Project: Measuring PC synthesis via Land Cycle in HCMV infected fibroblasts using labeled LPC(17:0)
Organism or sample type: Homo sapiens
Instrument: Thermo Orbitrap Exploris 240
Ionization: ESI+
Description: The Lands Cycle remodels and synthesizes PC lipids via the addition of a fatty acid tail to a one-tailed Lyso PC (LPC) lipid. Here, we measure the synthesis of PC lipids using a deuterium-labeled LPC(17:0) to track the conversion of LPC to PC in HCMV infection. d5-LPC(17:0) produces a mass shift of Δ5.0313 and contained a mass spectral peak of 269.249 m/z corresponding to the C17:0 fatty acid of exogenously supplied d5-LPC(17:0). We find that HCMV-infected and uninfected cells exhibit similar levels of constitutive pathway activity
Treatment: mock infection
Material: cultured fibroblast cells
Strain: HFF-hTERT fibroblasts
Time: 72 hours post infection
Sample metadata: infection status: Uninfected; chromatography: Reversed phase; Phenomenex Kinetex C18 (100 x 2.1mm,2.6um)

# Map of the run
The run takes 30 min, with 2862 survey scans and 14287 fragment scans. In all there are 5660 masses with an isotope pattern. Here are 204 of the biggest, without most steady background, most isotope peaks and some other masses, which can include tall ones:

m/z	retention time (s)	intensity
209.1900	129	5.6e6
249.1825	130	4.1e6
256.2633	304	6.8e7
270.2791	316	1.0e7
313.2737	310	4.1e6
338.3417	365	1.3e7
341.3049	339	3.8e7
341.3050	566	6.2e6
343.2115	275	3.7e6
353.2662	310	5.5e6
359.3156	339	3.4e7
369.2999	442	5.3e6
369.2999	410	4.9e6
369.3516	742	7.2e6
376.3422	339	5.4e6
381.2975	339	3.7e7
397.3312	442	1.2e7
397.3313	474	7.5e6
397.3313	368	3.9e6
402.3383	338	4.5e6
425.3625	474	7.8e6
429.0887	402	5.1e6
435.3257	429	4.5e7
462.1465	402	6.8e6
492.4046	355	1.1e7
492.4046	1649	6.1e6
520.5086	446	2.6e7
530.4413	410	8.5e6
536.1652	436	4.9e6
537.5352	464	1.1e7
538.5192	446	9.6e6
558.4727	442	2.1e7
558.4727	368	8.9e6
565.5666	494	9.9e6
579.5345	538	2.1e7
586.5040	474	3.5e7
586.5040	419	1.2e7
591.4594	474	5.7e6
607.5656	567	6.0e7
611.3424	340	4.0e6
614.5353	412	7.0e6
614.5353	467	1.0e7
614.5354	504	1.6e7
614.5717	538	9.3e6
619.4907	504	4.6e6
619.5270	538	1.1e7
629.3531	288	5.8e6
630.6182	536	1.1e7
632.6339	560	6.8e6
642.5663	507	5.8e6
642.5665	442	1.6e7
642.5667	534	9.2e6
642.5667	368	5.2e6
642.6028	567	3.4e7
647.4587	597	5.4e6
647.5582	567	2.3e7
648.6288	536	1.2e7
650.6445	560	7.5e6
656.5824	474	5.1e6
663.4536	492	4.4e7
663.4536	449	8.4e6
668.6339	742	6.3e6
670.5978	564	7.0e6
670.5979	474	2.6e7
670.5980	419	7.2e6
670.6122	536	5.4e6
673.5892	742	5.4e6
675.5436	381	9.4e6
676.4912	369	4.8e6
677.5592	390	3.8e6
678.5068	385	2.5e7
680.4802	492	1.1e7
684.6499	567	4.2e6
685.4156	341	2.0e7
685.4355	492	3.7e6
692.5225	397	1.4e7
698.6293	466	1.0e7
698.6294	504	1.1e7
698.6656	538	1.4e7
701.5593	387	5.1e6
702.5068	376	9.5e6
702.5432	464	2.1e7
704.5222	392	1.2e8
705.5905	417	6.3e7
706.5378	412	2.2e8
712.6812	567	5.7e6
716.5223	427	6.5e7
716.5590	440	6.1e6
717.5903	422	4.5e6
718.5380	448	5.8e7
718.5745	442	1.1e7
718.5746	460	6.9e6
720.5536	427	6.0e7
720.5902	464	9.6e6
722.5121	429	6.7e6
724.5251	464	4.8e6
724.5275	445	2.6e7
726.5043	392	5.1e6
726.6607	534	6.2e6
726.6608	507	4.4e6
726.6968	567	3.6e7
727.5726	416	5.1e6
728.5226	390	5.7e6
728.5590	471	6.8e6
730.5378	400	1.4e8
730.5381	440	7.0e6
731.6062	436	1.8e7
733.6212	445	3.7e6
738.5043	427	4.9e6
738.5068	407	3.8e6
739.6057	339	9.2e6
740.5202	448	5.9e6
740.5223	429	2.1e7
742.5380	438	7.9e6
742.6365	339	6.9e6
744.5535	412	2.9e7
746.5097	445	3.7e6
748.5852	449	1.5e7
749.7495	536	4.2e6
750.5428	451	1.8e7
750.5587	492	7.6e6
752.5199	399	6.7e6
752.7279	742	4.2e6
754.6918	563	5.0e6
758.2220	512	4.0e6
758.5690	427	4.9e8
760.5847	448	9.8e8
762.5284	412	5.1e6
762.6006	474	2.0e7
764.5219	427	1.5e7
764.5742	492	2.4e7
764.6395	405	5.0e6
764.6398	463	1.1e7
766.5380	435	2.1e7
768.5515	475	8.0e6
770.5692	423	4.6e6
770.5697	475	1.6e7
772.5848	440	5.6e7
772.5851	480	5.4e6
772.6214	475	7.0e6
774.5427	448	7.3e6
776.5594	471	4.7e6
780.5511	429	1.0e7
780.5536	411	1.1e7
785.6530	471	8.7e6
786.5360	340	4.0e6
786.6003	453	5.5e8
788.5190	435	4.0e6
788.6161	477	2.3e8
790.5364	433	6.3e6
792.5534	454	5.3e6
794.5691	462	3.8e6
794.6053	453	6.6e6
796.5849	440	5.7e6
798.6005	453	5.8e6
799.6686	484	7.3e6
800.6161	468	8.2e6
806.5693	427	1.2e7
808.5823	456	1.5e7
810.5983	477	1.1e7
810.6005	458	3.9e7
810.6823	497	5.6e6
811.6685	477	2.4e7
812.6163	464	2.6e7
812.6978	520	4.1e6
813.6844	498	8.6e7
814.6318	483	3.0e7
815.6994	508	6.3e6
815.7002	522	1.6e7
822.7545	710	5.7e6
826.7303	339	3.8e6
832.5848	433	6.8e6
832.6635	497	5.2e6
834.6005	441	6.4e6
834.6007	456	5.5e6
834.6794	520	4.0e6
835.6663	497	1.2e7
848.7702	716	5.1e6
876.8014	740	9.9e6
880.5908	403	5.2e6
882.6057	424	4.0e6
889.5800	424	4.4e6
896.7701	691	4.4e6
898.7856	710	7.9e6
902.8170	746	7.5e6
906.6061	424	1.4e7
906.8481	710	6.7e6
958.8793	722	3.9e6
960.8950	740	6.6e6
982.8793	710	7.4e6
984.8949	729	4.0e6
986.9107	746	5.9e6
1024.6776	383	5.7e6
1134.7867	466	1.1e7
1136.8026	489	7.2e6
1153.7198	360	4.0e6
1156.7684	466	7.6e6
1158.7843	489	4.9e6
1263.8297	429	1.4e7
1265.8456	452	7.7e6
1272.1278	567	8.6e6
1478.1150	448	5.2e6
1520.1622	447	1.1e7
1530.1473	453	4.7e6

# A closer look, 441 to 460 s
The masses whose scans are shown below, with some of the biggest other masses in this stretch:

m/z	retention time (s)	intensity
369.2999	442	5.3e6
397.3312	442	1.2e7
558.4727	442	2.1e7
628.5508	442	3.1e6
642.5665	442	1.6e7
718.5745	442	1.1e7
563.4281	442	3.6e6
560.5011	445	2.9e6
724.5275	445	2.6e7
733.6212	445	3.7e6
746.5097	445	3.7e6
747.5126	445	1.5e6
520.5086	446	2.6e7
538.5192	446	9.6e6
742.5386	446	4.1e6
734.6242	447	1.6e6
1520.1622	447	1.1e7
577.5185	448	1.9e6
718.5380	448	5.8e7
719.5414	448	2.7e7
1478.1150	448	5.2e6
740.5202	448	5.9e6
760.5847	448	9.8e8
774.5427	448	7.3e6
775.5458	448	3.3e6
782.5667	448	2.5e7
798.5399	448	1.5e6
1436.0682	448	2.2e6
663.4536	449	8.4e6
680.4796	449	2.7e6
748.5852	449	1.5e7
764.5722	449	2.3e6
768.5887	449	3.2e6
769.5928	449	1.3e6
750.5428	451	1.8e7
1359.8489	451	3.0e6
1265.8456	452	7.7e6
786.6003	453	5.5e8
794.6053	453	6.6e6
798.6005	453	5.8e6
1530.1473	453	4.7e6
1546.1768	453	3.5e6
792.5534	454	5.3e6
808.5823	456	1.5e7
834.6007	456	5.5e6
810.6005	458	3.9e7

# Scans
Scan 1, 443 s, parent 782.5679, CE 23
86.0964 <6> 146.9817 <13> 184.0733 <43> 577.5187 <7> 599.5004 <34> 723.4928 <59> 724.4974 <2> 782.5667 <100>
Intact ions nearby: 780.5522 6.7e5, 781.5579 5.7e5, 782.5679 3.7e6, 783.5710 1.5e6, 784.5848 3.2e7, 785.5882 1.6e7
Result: Lipid PC 34:1 (C42H82NO8P, [M+Na]+); chains and positions are not fixed.
Assigned peaks:
782.5667 = C42H82NNaO8P+ precursor
723.4928 = C39H73NaO8P+
599.5004 = C37H68NaO4+
577.5187 = C37H69O4+
146.9817 = C2H5NaO4P+
86.0964 = C5H12N+

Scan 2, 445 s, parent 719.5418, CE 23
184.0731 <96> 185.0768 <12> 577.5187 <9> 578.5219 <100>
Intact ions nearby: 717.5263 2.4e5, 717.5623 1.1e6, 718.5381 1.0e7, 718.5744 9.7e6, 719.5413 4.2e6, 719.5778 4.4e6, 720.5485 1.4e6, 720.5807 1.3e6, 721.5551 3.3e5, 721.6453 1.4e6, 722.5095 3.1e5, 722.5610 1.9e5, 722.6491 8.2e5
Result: Ion formula C39H77NO8P+; adduct and structure open. The selected precursor is its M+1 isotope peak. The spectrum may be mixed.

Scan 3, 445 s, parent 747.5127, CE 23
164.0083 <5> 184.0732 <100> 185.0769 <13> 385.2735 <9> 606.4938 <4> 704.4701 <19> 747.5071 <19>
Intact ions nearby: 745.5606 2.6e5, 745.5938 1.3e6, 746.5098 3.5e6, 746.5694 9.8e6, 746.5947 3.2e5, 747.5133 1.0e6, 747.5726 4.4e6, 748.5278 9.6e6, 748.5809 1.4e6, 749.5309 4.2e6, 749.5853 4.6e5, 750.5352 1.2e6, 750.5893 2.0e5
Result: Tentative composition C41H74NNaO7P+. Likely class: Glycerophospholipids. The selected precursor is its M+1 isotope peak. The spectrum may be mixed.

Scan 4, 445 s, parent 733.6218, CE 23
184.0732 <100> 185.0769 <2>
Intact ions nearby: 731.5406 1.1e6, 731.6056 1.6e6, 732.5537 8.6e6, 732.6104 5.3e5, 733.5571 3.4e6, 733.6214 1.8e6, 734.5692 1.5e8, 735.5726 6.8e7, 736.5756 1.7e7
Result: C41H86N2O6P+; most likely C41H85N2O6P as [M+H]+. No structure assigned. Likely class: Sphingolipids.
Assigned peaks:
184.0732 = C5H15NO4P+

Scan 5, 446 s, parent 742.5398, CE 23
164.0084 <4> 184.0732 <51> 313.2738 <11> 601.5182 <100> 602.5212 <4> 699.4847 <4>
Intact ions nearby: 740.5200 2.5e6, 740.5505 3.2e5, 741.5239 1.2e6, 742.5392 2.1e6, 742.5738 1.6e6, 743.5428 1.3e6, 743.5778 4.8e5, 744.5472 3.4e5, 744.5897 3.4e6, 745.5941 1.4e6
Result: Ion formula C41H77NO8P+; adduct and structure open. Likely class: Glycerophospholipids.
Assigned peaks:
601.5182 = C39H69O4+
313.2738 = C19H37O3+
184.0732 = C5H15NO4P+

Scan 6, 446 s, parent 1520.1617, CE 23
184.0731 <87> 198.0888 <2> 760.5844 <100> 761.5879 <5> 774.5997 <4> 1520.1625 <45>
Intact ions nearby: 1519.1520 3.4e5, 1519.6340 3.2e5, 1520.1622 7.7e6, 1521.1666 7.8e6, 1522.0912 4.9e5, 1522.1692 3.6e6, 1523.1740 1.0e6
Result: Elutes with scan 1, and the two masses fit one molecule, C42H82NO8P, as [M+Na]+ there and [2M+H]+ here. So this ion is probably C84H165N2O16P2+.

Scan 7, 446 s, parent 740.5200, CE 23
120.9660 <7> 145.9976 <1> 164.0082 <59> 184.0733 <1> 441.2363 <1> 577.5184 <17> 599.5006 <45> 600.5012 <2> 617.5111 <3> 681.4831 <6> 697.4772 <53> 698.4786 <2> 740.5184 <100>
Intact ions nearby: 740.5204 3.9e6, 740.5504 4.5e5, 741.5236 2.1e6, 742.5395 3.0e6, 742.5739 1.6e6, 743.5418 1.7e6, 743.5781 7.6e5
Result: Probably PE 34:1, C39H76NO8P, as [M+Na]+. Another ion of the same compound would help confirm this.
Assigned peaks:
740.5184 = C39H76NNaO8P+ precursor
697.4772 = C37H71NaO8P+
617.5111 = C37H70NaO5+
599.5006 = C37H68NaO4+
577.5184 = C37H69O4+
164.0082 = C2H8NNaO4P+

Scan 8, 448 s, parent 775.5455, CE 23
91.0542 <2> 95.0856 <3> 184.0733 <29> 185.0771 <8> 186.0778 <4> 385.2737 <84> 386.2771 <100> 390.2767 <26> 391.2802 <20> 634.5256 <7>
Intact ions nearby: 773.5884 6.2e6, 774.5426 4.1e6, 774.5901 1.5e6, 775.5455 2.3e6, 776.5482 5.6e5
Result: Tentative composition C45H77NO7P+. Likely class: Glycerophospholipids. The selected precursor is its M+1 isotope peak.

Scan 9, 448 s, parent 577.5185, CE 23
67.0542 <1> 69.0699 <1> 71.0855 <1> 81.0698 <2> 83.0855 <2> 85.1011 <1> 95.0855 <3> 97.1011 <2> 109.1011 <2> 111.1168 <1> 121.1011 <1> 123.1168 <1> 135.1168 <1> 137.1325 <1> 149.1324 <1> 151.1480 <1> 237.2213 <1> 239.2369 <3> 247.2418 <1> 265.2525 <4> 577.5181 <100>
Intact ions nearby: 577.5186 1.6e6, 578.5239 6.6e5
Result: Comes out with scan 1, which has this ion among its fragments, so it may be a piece broken off in the ion source. Going by this scan only: Ion formula C37H69O4+; adduct and structure open. Likely class: Glycerolipids.
Assigned peaks:
577.5181 = C37H69O4+ precursor
265.2525 = C18H33O+
247.2418 = C18H31+
239.2369 = C16H31O+
237.2213 = C16H29O+
151.1480 = C11H19+
149.1324 = C11H17+
137.1325 = C10H17+
135.1168 = C10H15+
123.1168 = C9H15+
121.1011 = C9H13+
111.1168 = C8H15+
109.1011 = C8H13+
97.1011 = C7H13+
95.0855 = C7H11+
85.1011 = C6H13+
83.0855 = C6H11+
81.0698 = C6H9+
71.0855 = C5H11+
69.0699 = C5H9+
67.0542 = C5H7+

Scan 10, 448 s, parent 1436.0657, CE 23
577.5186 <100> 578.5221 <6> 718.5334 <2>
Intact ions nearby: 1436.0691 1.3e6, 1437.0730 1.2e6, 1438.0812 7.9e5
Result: Ion formula C78H153N2O16P2+; adduct and structure open. Another ion of the same compound would help confirm this. Some main peaks are unassigned, so the spectrum may be mixed.

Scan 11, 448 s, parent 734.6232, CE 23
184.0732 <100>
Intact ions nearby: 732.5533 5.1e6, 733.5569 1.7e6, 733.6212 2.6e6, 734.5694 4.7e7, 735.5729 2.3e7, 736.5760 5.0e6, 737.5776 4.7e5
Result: Lipid SM 36:0;O2 (C41H85N2O6P, [M+H]+); chains and positions are not fixed. The selected precursor is its M+1 isotope peak. The spectrum may be mixed.

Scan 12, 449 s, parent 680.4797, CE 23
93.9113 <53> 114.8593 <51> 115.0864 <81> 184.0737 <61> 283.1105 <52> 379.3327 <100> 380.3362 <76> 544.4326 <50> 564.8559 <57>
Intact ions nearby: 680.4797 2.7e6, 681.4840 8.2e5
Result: Ion formula C42H67NO4P+; adduct and structure open. Another ion of the same compound would help confirm this.

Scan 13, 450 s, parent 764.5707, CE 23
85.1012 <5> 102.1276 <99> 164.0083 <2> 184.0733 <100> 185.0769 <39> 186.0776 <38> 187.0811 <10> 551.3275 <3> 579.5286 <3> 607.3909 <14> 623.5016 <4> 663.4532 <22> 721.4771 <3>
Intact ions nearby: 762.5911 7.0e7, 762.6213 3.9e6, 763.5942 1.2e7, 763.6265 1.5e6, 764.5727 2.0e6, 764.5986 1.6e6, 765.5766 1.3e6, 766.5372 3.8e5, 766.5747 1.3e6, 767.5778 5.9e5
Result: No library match. No formula scored well.

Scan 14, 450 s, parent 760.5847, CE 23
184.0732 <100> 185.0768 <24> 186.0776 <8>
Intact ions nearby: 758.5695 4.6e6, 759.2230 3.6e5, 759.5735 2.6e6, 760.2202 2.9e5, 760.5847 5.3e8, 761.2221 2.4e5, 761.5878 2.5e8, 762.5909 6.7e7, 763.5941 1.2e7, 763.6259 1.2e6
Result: Appears at about the same time as scan 1, and together they fit one molecule, C42H82NO8P, as [M+Na]+ there and [M+H]+ here. So this ion is probably C42H83NO8P+.
Assigned peaks:
184.0732 = C5H15NO4P+

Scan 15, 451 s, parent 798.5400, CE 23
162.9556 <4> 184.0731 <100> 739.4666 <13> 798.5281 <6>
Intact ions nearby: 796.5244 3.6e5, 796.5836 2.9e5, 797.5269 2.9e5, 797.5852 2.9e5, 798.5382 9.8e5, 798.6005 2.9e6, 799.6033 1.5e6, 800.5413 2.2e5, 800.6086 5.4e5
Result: Appears at about the same time as scan 1, and the two masses fit one molecule, C42H82NO8P, as [M+Na]+ there and [M+K]+ here. So this ion is probably C42H82KNO8P+.
Assigned peaks:
739.4666 = C39H73KO8P+

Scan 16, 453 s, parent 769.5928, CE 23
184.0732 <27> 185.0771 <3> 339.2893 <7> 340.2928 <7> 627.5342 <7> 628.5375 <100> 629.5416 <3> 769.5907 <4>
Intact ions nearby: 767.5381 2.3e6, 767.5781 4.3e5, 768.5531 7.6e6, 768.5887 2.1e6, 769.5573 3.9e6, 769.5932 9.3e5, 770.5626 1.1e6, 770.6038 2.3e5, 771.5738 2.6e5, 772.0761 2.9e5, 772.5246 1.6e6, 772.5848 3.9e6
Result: Ion formula C44H83NO7P+; adduct and structure open. The selected precursor is its M+1 isotope peak. The spectrum may be mixed.

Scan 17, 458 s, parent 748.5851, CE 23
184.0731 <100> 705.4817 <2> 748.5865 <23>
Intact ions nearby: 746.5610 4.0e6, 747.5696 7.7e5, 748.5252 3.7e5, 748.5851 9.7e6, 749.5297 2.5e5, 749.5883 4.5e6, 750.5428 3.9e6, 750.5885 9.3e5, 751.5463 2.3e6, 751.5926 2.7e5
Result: Probably PC 33:0, C41H82NO8P, as [M+H]+.
Assigned peaks:
748.5865 = C41H83NO8P+ precursor
184.0731 = C5H15NO4P+

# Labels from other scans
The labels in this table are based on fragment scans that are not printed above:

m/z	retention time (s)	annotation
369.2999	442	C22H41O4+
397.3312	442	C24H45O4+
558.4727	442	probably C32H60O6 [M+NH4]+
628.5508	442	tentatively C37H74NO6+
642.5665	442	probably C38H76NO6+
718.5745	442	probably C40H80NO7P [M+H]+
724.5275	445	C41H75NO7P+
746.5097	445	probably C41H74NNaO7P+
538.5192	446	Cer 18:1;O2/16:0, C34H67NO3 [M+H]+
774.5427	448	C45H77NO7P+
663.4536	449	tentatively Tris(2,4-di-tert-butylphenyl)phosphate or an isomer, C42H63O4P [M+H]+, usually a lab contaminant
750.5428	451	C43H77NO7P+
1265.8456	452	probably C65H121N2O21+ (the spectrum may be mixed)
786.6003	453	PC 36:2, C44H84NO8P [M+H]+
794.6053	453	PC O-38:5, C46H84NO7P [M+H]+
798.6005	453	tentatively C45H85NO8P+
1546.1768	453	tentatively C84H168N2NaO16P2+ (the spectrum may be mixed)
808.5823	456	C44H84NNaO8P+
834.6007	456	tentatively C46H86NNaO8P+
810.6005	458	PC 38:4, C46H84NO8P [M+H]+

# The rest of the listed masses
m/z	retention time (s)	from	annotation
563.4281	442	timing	probably [M+Na]+ of the molecule that gives 558.4727 (C32H60O6)
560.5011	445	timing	probably [M+Na]+ of the molecule that gives 538.5192 (Cer 18:1;O2/16:0)
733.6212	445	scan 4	probably C41H85N2O6P [M+H]+
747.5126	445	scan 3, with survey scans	probably an isotope peak of 746.5097
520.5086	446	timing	probably [M+H-H2O]+ of the molecule that gives 538.5192 (Cer 18:1;O2/16:0)
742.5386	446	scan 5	C41H77NO8P+
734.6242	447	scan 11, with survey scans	probably an isotope peak of 733.6212
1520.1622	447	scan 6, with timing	probably [2M+H]+ of the molecule that gives 782.5667 (PC 34:1)
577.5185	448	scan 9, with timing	C37H69O4+, probably an in-source fragment of the molecule that gives 782.5667 (PC 34:1)
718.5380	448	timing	probably [M+H]+ of the molecule that gives 740.5202 (likely PE 34:1)
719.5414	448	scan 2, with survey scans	probably an isotope peak of 718.5380
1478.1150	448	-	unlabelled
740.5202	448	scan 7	likely PE 34:1, C39H76NO8P [M+Na]+
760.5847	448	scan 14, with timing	probably [M+H]+ of the molecule that gives 782.5667 (PC 34:1)
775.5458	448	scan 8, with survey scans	probably an isotope peak of 774.5427
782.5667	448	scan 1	PC 34:1, C42H82NO8P [M+Na]+
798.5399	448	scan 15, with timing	probably [M+K]+ of the molecule that gives 782.5667 (PC 34:1)
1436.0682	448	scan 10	probably C78H153N2O16P2+ (the spectrum may be mixed)
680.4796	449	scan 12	probably C42H67NO4P+
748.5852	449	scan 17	likely PC 33:0, C41H82NO8P [M+H]+
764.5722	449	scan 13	unlabelled
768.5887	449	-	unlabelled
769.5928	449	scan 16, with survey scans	probably an isotope peak of 768.5887
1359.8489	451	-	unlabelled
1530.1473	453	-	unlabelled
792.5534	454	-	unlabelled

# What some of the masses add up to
- At 442 s, 2 masses probably come from one molecule, C32H60O6: 558.4727 [M+NH4]+ and 563.4281 [M+Na]+.
- At 446 s, 3 masses probably come from one molecule, Cer 18:1;O2/16:0 (C34H67NO3): 538.5192 [M+H]+, 560.5011 [M+Na]+ and 520.5086 [M+H-H2O]+.
- At 448 s, 5 masses probably come from one molecule, PC 34:1 (C42H82NO8P): 782.5667 [M+Na]+, 760.5847 [M+H]+, 798.5399 [M+K]+, 1520.1622 [2M+H]+ and 577.5185 fragment.
- At 448 s, 2 masses probably come from one molecule, likely PE 34:1 (C39H76NO8P): 740.5202 [M+Na]+ and 718.5380 [M+H]+.